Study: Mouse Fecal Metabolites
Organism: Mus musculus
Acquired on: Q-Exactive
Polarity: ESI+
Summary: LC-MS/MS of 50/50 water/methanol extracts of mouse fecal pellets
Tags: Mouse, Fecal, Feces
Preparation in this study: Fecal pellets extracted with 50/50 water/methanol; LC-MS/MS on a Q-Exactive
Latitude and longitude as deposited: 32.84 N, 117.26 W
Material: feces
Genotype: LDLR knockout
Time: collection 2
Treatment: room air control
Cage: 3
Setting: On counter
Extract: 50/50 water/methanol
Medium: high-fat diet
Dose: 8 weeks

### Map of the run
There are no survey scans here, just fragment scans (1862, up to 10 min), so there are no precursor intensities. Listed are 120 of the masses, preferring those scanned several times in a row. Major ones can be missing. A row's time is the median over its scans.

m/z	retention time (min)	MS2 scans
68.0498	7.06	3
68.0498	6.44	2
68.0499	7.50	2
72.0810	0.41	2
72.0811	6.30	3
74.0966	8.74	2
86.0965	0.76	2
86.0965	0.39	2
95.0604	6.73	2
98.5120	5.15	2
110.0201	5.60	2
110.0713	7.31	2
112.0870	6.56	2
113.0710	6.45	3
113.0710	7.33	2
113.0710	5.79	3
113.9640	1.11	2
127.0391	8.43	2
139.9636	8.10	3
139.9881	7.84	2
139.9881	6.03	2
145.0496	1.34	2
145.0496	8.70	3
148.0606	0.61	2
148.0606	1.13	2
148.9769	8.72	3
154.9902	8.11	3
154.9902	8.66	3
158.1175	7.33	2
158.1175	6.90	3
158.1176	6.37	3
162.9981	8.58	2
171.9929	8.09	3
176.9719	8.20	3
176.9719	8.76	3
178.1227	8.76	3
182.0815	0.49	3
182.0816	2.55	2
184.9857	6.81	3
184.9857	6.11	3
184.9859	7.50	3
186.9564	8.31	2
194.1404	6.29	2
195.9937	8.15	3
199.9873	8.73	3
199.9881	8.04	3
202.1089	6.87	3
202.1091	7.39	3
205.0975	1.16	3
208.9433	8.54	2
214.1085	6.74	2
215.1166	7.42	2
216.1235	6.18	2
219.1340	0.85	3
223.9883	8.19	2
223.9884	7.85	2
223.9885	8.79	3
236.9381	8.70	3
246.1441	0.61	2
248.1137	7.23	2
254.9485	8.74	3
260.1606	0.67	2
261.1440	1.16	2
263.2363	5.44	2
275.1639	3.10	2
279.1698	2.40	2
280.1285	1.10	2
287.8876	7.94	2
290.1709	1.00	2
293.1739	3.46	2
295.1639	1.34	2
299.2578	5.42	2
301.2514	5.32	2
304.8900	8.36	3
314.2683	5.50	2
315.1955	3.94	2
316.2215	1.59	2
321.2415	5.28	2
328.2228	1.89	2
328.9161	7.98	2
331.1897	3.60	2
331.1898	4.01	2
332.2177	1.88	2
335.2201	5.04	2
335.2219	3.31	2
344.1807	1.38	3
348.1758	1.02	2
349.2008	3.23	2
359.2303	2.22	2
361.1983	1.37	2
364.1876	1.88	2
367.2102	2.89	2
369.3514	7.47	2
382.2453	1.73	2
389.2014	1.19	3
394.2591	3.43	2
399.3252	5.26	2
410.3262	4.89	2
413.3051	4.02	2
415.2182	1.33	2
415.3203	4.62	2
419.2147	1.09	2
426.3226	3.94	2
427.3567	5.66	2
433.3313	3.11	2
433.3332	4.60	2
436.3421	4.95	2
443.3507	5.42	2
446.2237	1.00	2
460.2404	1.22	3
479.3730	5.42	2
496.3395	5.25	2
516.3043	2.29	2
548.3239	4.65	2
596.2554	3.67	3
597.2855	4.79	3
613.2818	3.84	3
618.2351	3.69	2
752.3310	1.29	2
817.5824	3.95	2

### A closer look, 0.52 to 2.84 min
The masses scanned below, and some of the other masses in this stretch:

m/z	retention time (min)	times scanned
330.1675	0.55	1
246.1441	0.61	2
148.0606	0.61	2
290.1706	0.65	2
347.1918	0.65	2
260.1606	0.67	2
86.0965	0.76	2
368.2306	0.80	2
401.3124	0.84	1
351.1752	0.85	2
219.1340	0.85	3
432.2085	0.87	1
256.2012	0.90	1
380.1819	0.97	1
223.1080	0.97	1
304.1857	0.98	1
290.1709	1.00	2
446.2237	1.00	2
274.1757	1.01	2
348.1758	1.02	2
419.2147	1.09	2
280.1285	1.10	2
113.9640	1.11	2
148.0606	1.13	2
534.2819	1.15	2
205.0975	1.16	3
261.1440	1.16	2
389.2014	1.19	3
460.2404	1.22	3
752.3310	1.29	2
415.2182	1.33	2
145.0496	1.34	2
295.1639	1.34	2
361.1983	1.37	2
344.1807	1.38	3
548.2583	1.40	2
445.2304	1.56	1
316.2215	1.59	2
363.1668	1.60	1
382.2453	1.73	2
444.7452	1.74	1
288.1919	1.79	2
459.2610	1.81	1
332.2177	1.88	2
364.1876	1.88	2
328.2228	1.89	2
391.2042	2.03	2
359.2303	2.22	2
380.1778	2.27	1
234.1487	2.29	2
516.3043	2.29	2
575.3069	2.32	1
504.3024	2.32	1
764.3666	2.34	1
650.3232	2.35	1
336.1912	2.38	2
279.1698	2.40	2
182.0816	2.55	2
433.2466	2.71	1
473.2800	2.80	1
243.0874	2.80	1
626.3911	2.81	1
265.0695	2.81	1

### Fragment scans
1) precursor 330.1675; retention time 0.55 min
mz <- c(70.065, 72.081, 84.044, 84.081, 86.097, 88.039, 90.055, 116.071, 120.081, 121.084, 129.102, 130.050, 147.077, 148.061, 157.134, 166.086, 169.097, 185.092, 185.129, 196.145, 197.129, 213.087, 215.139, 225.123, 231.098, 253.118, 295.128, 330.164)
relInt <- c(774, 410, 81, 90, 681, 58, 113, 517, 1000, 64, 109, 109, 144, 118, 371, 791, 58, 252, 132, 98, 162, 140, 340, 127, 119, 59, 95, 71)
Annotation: [M+H]+ of C14H23N3O6; a weak lead is Asp-Val-Pro, CC(C)C(NC(=O)C(N)CC(=O)O)C(=O)N1CCCC1C(=O)O or something close to it.
Assigned peaks: 330.164: C14H24N3O6+ (precursor); 295.128: C14H19N2O5+ loss of H2O + NH3; 253.118: C12H17N2O4+ loss of C2H7NO2; 231.098: C9H15N2O5+ loss of C5H9NO; 225.123: C11H17N2O3+; 215.139: C10H19N2O3+; 213.087: C9H13N2O4+; 197.129: C10H17N2O2+; 196.145: C10H18N3O+; 185.129: C9H17N2O2+; 185.092: C8H13N2O3+; 169.097: C8H13N2O2+; 166.086: C9H12NO2+; 157.134: C8H17N2O+; 148.061: C5H10NO4+; 147.077: C5H11N2O3+; 130.050: C5H8NO3+; 129.102: C6H13N2O+; 120.081: C8H10N+; 116.071: C5H10NO2+; 90.055: C3H8NO2+; 88.039: C3H6NO2+; 86.097: C5H12N+; 84.081: C5H10N+; 84.044: C4H6NO+; 72.081: C4H10N+; 70.065: C4H8N+
Structure candidates for C14H23N3O6 [M+H]+, most likely first: 34% Asp-Val-Pro, CC(C)C(NC(=O)C(N)CC(=O)O)C(=O)N1CCCC1C(=O)O; 4% Val-Asp-Pro, CC(C)C(N)C(=O)NC(CC(=O)O)C(=O)N1CCCC1C(=O)O; 62% something else

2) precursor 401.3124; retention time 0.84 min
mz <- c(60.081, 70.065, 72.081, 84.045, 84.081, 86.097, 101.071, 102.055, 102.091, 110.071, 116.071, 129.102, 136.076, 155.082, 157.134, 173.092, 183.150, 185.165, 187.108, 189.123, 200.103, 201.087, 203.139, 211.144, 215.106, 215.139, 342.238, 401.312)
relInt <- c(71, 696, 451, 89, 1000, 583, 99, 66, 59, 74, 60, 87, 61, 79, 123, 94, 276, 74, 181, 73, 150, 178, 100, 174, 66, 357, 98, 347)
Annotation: Best ion formula, uncertain: C20H41N4O4+.
Assigned peaks: 401.312: C20H41N4O4+ (precursor); 342.238: C17H32N3O4+ loss of C3H9N; 215.139: C10H19N2O3+; 215.106: C14H15O2+; 211.144: C11H19N2O2+; 203.139: C9H19N2O3+; 201.087: C8H13N2O4+; 200.103: C8H14N3O3+; 189.123: C8H17N2O3+; 187.108: C8H15N2O3+; 185.165: C10H21N2O+; 183.150: C10H19N2O+; 173.092: C7H13N2O3+; 157.134: C8H17N2O+; 155.082: C7H11N2O2+; 136.076: C8H10NO+; 129.102: C6H13N2O+; 116.071: C5H10NO2+; 110.071: C5H8N3+; 102.091: C5H12NO+; 102.055: C4H8NO2+; 101.071: C4H9N2O+; 86.097: C5H12N+; 84.081: C5H10N+; 84.045: C4H6NO+; 72.081: C4H10N+; 70.065: C4H8N+; 60.081: C3H10N+

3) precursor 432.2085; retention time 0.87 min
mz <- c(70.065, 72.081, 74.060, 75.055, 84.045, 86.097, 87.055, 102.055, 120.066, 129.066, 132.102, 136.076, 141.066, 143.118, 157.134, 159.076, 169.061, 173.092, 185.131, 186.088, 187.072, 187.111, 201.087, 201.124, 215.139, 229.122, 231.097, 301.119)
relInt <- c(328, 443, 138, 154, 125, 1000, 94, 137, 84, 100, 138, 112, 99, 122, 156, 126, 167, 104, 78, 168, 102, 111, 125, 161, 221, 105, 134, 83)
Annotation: Fragments with one fitting formula: 120.066 C4H10NO3+, 102.055 C4H8NO2+, 87.055 C3H7N2O+, 86.097 C5H12N+, 84.045 C4H6NO+, 75.055 C2H7N2O+, 74.060 C3H8NO+, 72.081 C4H10N+, 70.065 C4H8N+. Commonly read as 86.097 (leucine or isoleucine immonium), 70.065 (proline immonium), though other structures fit.

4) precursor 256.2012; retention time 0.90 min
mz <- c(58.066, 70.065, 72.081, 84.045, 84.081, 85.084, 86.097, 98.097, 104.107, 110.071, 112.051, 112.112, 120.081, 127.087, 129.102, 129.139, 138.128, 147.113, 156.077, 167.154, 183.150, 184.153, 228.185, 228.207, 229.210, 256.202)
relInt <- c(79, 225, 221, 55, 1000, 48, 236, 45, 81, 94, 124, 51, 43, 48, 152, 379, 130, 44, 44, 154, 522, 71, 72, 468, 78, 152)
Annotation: Best ion formula, uncertain: C13H26N3O2+.
Assigned peaks: 256.202: C13H26N3O2+ (precursor); 228.207: C12H26N3O+ loss of CO; 183.150: C10H19N2O+ loss of C3H7NO; 167.154: C10H19N2+ loss of C3H7NO2; 156.077: C6H10N3O2+; 147.113: C6H15N2O2+; 138.128: C9H16N+; 129.139: C7H17N2+; 129.102: C6H13N2O+; 127.087: C6H11N2O+; 120.081: C8H10N+; 112.112: C7H14N+; 112.051: C4H6N3O+; 110.071: C5H8N3+; 104.107: C5H14NO+; 98.097: C6H12N+; 86.097: C5H12N+; 84.081: C5H10N+; 84.045: C4H6NO+; 72.081: C4H10N+; 70.065: C4H8N+; 58.066: C3H8N+

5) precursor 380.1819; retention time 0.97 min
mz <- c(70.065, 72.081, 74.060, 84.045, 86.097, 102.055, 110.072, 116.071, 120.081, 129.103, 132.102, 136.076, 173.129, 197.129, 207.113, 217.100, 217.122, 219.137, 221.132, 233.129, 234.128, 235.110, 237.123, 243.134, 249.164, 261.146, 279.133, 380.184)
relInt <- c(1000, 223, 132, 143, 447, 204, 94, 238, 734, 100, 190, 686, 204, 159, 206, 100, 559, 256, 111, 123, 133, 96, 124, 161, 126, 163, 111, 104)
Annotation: C18H26N3O6+; most likely C18H25N3O6 as [M+H]+. No structure assigned.
Assigned peaks: 380.184: C18H26N3O6+ (precursor); 279.133: C14H19N2O4+; 261.146: C11H21N2O5+; 243.134: C11H19N2O4+; 237.123: C12H17N2O3+; 234.128: C17H16N+; 233.129: C13H17N2O2+; 221.132: C17H17+; 219.137: C14H19O2+; 217.122: C14H17O2+; 217.100: C17H13+; 207.113: C11H15N2O2+; 197.129: C10H17N2O2+; 173.129: C8H17N2O2+; 136.076: C8H10NO+; 132.102: C6H14NO2+; 129.103: C6H13N2O+; 120.081: C8H10N+; 116.071: C5H10NO2+; 110.072: C5H8N3+; 102.055: C4H8NO2+; 86.097: C5H12N+; 84.045: C4H6NO+; 74.060: C3H8NO+; 72.081: C4H10N+; 70.065: C4H8N+
Structure candidates for C18H25N3O6 [M+H]+, most likely first: 16% Tyr-Thr-Pro, CC(O)C(NC(=O)C(N)Cc1ccc(O)cc1)C(=O)N1CCCC1C(=O)O; 6% Thr-Tyr-Pro, CC(O)C(N)C(=O)NC(Cc1ccc(O)cc1)C(=O)N1CCCC1C(=O)O; 78% something else

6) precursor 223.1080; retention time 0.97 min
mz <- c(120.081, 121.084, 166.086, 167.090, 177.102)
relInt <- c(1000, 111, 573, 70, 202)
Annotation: Putatively Glycyl-L-phenylalanine (C11H14N2O3, [M+H]+): OC(=O)C(Cc1ccccc1)NC(=O)CN.
Assigned peaks: 177.102: C10H13N2O+ loss of CH2O2; 166.086: C9H12NO2+ loss of C2H3NO; 120.081: C8H10N+ phenylalanine immonium

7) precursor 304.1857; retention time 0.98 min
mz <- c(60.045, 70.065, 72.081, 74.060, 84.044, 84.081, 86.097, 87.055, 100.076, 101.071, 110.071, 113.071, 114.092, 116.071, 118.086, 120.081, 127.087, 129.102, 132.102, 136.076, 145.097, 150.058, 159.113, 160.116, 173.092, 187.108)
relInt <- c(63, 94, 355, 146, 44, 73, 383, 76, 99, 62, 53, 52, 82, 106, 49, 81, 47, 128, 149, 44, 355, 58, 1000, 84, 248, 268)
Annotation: C13H26N3O5+; most likely C13H25N3O5 as [M+H]+. No structure assigned.
Assigned peaks: 187.108: C8H15N2O3+; 173.092: C7H13N2O3+; 159.113: C7H15N2O2+; 145.097: C6H13N2O2+; 136.076: C8H10NO+; 132.102: C6H14NO2+; 129.102: C6H13N2O+; 127.087: C6H11N2O+; 120.081: C8H10N+; 118.086: C5H12NO2+; 116.071: C5H10NO2+; 114.092: C6H12NO+; 113.071: C5H9N2O+; 110.071: C5H8N3+; 101.071: C4H9N2O+; 100.076: C5H10NO+; 87.055: C3H7N2O+; 86.097: C5H12N+; 84.081: C5H10N+; 84.044: C4H6NO+; 74.060: C3H8NO+; 72.081: C4H10N+; 70.065: C4H8N+; 60.045: C2H6NO+

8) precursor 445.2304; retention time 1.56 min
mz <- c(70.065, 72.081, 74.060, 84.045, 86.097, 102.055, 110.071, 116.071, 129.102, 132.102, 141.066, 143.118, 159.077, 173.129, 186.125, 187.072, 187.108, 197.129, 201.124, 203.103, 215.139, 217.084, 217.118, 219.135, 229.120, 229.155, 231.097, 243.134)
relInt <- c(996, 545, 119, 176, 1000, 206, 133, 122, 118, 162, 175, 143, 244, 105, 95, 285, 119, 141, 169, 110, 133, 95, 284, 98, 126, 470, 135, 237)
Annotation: C19H33N4O8+; most likely C19H32N4O8 as [M+H]+. No structure assigned. A better scan would help confirm this.
Assigned peaks: 243.134: C11H19N2O4+; 231.097: C9H15N2O5+; 229.155: C11H21N2O3+; 229.120: C10H17N2O4+; 219.135: C9H19N2O4+; 217.118: C9H17N2O4+; 217.084: C8H13N2O5+; 215.139: C10H19N2O3+; 203.103: C8H15N2O4+; 201.124: C9H17N2O3+; 197.129: C10H17N2O2+; 187.108: C8H15N2O3+; 187.072: C7H11N2O4+; 186.125: C8H16N3O2+; 173.129: C8H17N2O2+; 159.077: C6H11N2O3+; 143.118: C7H15N2O+; 141.066: C6H9N2O2+; 132.102: C6H14NO2+; 129.102: C6H13N2O+; 116.071: C5H10NO2+; 110.071: C5H8N3+; 102.055: C4H8NO2+; 86.097: C5H12N+; 84.045: C4H6NO+; 74.060: C3H8NO+; 72.081: C4H10N+; 70.065: C4H8N+

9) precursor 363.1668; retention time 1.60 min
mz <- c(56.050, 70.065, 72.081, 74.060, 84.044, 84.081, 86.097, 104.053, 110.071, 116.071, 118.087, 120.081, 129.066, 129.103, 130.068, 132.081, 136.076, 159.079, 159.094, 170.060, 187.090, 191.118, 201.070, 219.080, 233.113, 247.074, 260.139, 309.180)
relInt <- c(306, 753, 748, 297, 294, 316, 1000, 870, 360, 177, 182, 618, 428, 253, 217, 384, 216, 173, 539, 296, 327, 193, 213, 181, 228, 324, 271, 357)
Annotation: C17H23N4O5+; most likely C17H22N4O5 as [M+H]+. No structure assigned. A better scan would help confirm this.
Assigned peaks: 260.139: C14H18N3O2+; 233.113: C9H17N2O5+; 191.118: C11H15N2O+; 170.060: C11H8NO+; 136.076: C8H10NO+; 132.081: C9H10N+; 129.103: C6H13N2O+; 129.066: C5H9N2O2+; 120.081: C8H10N+; 118.087: C5H12NO2+; 116.071: C5H10NO2+; 110.071: C5H8N3+; 86.097: C5H12N+; 84.081: C5H10N+; 84.044: C4H6NO+; 74.060: C3H8NO+; 72.081: C4H10N+; 70.065: C4H8N+; 56.050: C3H6N+

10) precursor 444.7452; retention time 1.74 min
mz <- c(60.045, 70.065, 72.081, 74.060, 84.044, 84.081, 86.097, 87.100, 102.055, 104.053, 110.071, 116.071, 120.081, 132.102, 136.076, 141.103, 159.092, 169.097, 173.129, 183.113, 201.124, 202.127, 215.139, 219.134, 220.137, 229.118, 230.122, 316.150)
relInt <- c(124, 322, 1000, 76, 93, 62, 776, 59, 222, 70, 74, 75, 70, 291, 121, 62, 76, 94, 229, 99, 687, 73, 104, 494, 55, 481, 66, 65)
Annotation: Fragments with one fitting formula: 120.081 C8H10N+, 116.071 C5H10NO2+, 102.055 C4H8NO2+, 86.097 C5H12N+, 84.081 C5H10N+, 84.044 C4H6NO+, 74.060 C3H8NO+, 72.081 C4H10N+, 70.065 C4H8N+, 60.045 C2H6NO+. Commonly read as 86.097 (leucine or isoleucine immonium), 70.065 (proline immonium), though other structures fit.

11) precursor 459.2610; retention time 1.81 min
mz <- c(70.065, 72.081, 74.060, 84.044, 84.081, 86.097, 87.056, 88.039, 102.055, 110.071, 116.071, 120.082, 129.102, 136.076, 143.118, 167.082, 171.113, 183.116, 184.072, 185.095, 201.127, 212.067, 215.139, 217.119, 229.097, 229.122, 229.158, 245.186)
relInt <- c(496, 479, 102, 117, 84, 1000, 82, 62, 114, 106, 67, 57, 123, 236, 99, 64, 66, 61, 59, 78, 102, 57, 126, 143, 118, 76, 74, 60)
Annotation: Fragments with one fitting formula: 116.071 C5H10NO2+, 102.055 C4H8NO2+, 88.039 C3H6NO2+, 87.056 C3H7N2O+, 86.097 C5H12N+, 84.081 C5H10N+, 84.044 C4H6NO+, 74.060 C3H8NO+, 72.081 C4H10N+, 70.065 C4H8N+. Commonly read as 70.065 (proline immonium), though other structures fit.

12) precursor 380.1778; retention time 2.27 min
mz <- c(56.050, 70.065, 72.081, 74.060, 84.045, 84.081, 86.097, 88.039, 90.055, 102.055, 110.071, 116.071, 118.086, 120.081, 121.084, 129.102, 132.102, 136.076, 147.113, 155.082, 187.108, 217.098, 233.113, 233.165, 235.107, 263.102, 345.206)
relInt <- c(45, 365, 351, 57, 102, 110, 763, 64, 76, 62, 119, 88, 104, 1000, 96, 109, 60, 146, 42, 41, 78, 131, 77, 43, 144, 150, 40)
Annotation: C18H26N3O6+; most likely C18H25N3O6 as [M+H]+. No structure assigned.
Assigned peaks: 263.102: C13H15N2O4+; 235.107: C12H15N2O3+; 233.165: C14H21N2O+; 233.113: C9H17N2O5+; 217.098: C12H13N2O2+; 187.108: C8H15N2O3+; 155.082: C7H11N2O2+; 147.113: C6H15N2O2+; 136.076: C8H10NO+; 132.102: C6H14NO2+; 129.102: C6H13N2O+; 120.081: C8H10N+; 118.086: C5H12NO2+; 116.071: C5H10NO2+; 110.071: C5H8N3+; 102.055: C4H8NO2+; 90.055: C3H8NO2+; 88.039: C3H6NO2+; 86.097: C5H12N+; 84.081: C5H10N+; 84.045: C4H6NO+; 74.060: C3H8NO+; 72.081: C4H10N+; 70.065: C4H8N+; 56.050: C3H6N+

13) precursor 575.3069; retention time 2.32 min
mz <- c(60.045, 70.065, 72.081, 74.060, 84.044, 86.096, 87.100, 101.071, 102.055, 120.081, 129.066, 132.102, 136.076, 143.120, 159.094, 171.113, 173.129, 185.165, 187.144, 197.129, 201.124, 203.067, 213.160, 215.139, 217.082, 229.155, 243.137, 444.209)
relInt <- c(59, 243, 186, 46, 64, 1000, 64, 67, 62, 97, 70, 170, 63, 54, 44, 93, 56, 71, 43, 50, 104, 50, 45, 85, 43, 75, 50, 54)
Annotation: Best ion formula, uncertain: C24H43N6O10+. A better scan would help confirm this.
Assigned peaks: 229.155: C11H21N2O3+; 215.139: C10H19N2O3+; 213.160: C11H21N2O2+; 201.124: C9H17N2O3+; 197.129: C10H17N2O2+; 187.144: C9H19N2O2+; 185.165: C10H21N2O+; 173.129: C8H17N2O2+; 171.113: C8H15N2O2+; 136.076: C8H10NO+; 132.102: C6H14NO2+; 129.066: C5H9N2O2+; 120.081: C8H10N+; 102.055: C4H8NO2+; 101.071: C4H9N2O+; 86.096: C5H12N+; 84.044: C4H6NO+; 74.060: C3H8NO+; 72.081: C4H10N+; 70.065: C4H8N+; 60.045: C2H6NO+

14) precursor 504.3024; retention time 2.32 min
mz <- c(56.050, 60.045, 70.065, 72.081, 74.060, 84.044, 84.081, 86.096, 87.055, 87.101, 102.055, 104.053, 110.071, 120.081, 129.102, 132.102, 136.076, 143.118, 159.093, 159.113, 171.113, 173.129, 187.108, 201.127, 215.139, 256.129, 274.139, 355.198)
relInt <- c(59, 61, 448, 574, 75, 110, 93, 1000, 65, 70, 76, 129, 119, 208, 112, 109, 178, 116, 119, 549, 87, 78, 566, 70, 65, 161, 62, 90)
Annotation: Best ion formula, uncertain: C22H42N5O8+. This ion alone may not settle the call.
Assigned peaks: 355.198: C16H27N4O5+; 274.139: C11H20N3O5+; 256.129: C11H18N3O4+; 215.139: C10H19N2O3+; 201.127: C14H17O+; 187.108: C8H15N2O3+; 173.129: C8H17N2O2+; 171.113: C8H15N2O2+; 159.113: C7H15N2O2+; 143.118: C7H15N2O+; 136.076: C8H10NO+; 132.102: C6H14NO2+; 129.102: C6H13N2O+; 120.081: C8H10N+; 110.071: C5H8N3+; 102.055: C4H8NO2+; 87.055: C3H7N2O+; 86.096: C5H12N+; 84.081: C5H10N+; 84.044: C4H6NO+; 74.060: C3H8NO+; 72.081: C4H10N+; 70.065: C4H8N+; 60.045: C2H6NO+; 56.050: C3H6N+

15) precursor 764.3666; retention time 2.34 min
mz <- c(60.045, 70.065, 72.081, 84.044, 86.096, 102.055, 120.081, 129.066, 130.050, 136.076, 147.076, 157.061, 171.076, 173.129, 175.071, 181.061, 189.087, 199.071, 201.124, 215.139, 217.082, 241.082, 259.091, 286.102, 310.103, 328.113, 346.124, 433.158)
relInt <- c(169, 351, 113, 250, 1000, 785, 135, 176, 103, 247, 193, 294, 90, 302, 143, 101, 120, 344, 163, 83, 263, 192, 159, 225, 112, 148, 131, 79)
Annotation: C31H54N7O15+; most likely C31H53N7O15 as [M+H]+. No structure assigned.
Assigned peaks: 259.091: C10H15N2O6+; 215.139: C10H19N2O3+; 201.124: C9H17N2O3+; 181.061: C8H9N2O3+; 173.129: C8H17N2O2+; 171.076: C7H11N2O3+; 157.061: C6H9N2O3+; 147.076: C5H11N2O3+; 136.076: C8H10NO+; 130.050: C5H8NO3+; 129.066: C5H9N2O2+; 120.081: C8H10N+; 102.055: C4H8NO2+; 86.096: C5H12N+; 84.044: C4H6NO+; 72.081: C4H10N+; 70.065: C4H8N+; 60.045: C2H6NO+

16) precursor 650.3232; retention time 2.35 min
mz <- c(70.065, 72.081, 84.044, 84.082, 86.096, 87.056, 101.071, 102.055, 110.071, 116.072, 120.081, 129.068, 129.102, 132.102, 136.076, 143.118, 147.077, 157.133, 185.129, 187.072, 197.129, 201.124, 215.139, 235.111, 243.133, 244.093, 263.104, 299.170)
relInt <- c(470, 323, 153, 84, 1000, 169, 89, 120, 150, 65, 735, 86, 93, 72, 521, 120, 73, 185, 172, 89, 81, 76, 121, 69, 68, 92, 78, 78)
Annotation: Fragments with one fitting formula: 120.081 C8H10N+, 116.072 C5H10NO2+, 102.055 C4H8NO2+, 101.071 C4H9N2O+, 87.056 C3H7N2O+, 86.096 C5H12N+, 84.082 C5H10N+, 84.044 C4H6NO+, 72.081 C4H10N+, 70.065 C4H8N+. Commonly read as 120.081 (phenylalanine immonium), 86.096 (leucine or isoleucine immonium), 84.044 (glutamate or glutamine fragment), though other structures fit.

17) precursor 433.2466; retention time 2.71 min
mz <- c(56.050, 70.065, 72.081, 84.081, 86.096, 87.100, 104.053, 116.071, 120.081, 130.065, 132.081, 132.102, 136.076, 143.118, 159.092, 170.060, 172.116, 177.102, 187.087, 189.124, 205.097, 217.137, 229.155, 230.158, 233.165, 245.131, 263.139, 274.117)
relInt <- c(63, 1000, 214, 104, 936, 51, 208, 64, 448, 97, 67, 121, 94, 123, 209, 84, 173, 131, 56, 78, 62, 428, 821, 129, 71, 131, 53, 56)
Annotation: Best ion formula, uncertain: C22H33N4O5+.
Assigned peaks: 274.117: C14H16N3O3+; 263.139: C14H19N2O3+; 245.131: C19H17+; 233.165: C14H21N2O+; 229.155: C11H21N2O3+; 205.097: C11H13N2O2+; 189.124: C8H17N2O3+; 187.087: C11H11N2O+; 177.102: C10H13N2O+; 170.060: C11H8NO+; 159.092: C10H11N2+; 143.118: C7H15N2O+; 136.076: C8H10NO+; 132.102: C6H14NO2+; 132.081: C9H10N+; 130.065: C9H8N+; 120.081: C8H10N+; 116.071: C5H10NO2+; 86.096: C5H12N+; 84.081: C5H10N+; 72.081: C4H10N+; 70.065: C4H8N+; 56.050: C3H6N+

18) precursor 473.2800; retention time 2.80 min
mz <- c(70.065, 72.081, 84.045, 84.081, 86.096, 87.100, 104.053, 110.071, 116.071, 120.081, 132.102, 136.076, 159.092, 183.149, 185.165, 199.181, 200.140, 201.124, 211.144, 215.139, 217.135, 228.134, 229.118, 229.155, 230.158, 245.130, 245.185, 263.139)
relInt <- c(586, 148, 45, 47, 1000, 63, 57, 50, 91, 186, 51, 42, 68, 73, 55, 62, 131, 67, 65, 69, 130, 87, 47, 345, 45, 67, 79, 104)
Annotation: Best ion formula, uncertain: C22H41N4O5S+. The call may need more than this one scan.
Assigned peaks: 263.139: C14H19N2O3+; 245.185: C12H25N2O3+; 229.155: C11H21N2O3+; 229.118: C10H17N2O4+; 228.134: C10H18N3O3+; 217.135: C13H17N2O+; 215.139: C10H19N2O3+; 211.144: C11H19N2O2+; 201.124: C9H17N2O3+; 200.140: C9H18N3O2+; 199.181: C11H23N2O+; 185.165: C10H21N2O+; 183.149: C10H19N2O+; 159.092: C10H11N2+; 136.076: C8H10NO+; 132.102: C6H14NO2+; 120.081: C8H10N+; 116.071: C5H10NO2+; 110.071: C5H8N3+; 104.053: C4H10NS+; 86.096: C5H12N+; 84.081: C5H10N+; 84.045: C4H6NO+; 72.081: C4H10N+; 70.065: C4H8N+

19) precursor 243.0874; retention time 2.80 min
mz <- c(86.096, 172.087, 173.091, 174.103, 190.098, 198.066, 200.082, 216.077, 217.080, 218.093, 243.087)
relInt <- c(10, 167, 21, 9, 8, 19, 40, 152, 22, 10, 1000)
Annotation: [M+H]+, C12H10N4O2, Cc1cc2nc3nc(O)nc(O)c3nc2cc1C, lumichrome [level 2].
Assigned peaks: 243.087: C12H11N4O2+ (precursor); 216.077: C11H10N3O2+ loss of HCN; 200.082: C11H10N3O+ loss of HNCO; 198.066: C11H8N3O+ loss of CH3NO; 172.087: C10H10N3+ loss of C2HNO2

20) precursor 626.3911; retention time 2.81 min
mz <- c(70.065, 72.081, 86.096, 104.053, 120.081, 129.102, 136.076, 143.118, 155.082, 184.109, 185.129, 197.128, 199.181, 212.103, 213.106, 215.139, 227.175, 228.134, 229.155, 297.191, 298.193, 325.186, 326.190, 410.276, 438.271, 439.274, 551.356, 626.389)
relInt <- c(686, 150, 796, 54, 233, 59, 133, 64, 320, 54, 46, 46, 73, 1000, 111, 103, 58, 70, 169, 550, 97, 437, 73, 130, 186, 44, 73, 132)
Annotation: [M+H]+ of C29H51N7O8; a weak lead is CCC(C)C(NC(=O)CNC(=O)C(CC(C)C)NC(=O)C1CCCN1)C(=O)NC(C(=O)NCC(=O)NCC(=O)O)C(C)CC or something close to it.
Assigned peaks: 626.389: C29H52N7O8+ (precursor); 551.356: C27H47N6O6+ loss of C2H5NO2; 229.155: C11H21N2O3+; 228.134: C10H18N3O3+; 227.175: C12H23N2O2+; 215.139: C10H19N2O3+; 212.103: C9H14N3O3+; 199.181: C11H23N2O+; 197.128: C10H17N2O2+; 185.129: C9H17N2O2+; 184.109: C8H14N3O2+; 155.082: C7H11N2O2+; 143.118: C7H15N2O+; 136.076: C8H10NO+; 129.102: C6H13N2O+; 120.081: C8H10N+; 86.096: C5H12N+; 72.081: C4H10N+; 70.065: C4H8N+

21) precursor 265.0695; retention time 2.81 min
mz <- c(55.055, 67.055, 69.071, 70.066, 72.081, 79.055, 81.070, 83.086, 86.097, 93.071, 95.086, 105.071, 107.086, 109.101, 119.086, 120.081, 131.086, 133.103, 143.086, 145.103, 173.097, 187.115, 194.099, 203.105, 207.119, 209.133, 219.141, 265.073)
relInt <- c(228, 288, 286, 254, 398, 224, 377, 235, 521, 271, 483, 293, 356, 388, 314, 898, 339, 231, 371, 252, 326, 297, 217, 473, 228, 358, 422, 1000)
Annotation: Elutes with scan 19, and the two masses fit one molecule, C12H10N4O2, as [M+H]+ there and [M+Na]+ here. From this scan alone: Fragments with one fitting formula: 131.086 C10H11+, 119.086 C9H11+, 109.101 C8H13+, 107.086 C8H11+, 105.071 C8H9+, 95.086 C7H11+, 93.071 C7H9+, 86.097 C5H12N+, 83.086 C6H11+, 81.070 C6H9+, 79.055 C6H7+, 72.081 C4H10N+, 70.066 C4H8N+, 69.071 C5H9+, 67.055 C5H7+, 55.055 C4H7+. Commonly read as 86.097 (leucine or isoleucine immonium), 70.066 (proline immonium), though other structures fit.

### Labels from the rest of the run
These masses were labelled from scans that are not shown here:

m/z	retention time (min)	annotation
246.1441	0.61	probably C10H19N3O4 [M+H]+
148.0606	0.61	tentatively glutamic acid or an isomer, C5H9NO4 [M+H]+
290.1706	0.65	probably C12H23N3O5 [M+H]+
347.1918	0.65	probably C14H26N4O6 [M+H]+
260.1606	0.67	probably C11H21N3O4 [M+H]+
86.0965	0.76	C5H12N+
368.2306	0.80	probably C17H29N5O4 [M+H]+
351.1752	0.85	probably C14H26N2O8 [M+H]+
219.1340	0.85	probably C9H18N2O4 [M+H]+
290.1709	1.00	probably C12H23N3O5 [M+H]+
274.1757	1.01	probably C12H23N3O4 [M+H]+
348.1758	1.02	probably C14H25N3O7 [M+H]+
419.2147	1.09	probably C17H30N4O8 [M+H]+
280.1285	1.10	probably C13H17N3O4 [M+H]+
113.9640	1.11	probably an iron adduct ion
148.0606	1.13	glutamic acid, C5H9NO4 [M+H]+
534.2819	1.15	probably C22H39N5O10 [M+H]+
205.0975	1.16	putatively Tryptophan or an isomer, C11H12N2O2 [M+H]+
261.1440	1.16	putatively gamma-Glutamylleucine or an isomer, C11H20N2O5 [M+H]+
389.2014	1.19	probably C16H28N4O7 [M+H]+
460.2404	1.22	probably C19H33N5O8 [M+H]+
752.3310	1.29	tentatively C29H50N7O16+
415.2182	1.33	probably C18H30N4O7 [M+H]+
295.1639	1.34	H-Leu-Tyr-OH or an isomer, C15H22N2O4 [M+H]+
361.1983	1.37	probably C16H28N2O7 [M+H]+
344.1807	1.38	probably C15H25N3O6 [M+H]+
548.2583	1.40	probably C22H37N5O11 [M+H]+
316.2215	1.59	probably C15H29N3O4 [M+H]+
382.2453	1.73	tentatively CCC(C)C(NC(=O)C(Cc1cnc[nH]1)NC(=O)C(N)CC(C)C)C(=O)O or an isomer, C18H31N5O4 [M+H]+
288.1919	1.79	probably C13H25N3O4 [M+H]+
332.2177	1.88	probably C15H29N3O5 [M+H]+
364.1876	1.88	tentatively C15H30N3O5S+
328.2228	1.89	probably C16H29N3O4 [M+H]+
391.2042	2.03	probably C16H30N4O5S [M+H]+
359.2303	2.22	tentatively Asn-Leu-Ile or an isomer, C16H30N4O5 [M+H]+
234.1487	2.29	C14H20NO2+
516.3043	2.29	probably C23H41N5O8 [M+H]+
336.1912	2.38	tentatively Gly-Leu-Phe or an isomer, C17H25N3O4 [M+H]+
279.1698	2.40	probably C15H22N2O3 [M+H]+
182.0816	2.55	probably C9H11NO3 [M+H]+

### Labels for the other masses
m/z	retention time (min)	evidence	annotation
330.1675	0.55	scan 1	tentatively Asp-Val-Pro or an isomer, C14H23N3O6 [M+H]+
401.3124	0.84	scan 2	tentatively C20H41N4O4+
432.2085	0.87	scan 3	unknown
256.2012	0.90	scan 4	tentatively C13H26N3O2+
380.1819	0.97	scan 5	probably C18H25N3O6 [M+H]+
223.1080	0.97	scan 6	putatively Glycyl-L-phenylalanine, C11H14N2O3 [M+H]+
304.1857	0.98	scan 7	probably C13H25N3O5 [M+H]+
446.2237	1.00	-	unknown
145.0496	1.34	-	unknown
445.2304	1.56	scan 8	probably C19H32N4O8 [M+H]+
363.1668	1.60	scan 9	probably C17H22N4O5 [M+H]+
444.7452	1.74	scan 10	unknown
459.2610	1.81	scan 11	unknown
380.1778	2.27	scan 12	probably C18H25N3O6 [M+H]+
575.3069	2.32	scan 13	tentatively C24H43N6O10+
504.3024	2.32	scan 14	tentatively C22H42N5O8+
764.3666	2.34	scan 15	probably C31H53N7O15 [M+H]+
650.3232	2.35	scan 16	unknown
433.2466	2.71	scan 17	tentatively C22H33N4O5+
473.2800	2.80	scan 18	tentatively C22H41N4O5S+
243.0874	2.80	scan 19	putatively lumichrome, C12H10N4O2 [M+H]+
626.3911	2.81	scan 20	tentatively CCC(C)C(NC(=O)CNC(=O)C(CC(C)C)NC(=O)C1CCCN1)C(=O)NC(C(=O)NCC(=O)NCC(=O)O)C(C)CC or an isomer, C29H51N7O8 [M+H]+
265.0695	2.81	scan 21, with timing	probably [M+Na]+ of the molecule that gives 243.0874 (putatively lumichrome)

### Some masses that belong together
- At 2.80 min, 2 masses probably come from one molecule, putatively lumichrome (C12H10N4O2): 243.0874 [M+H]+ and 265.0695 [M+Na]+.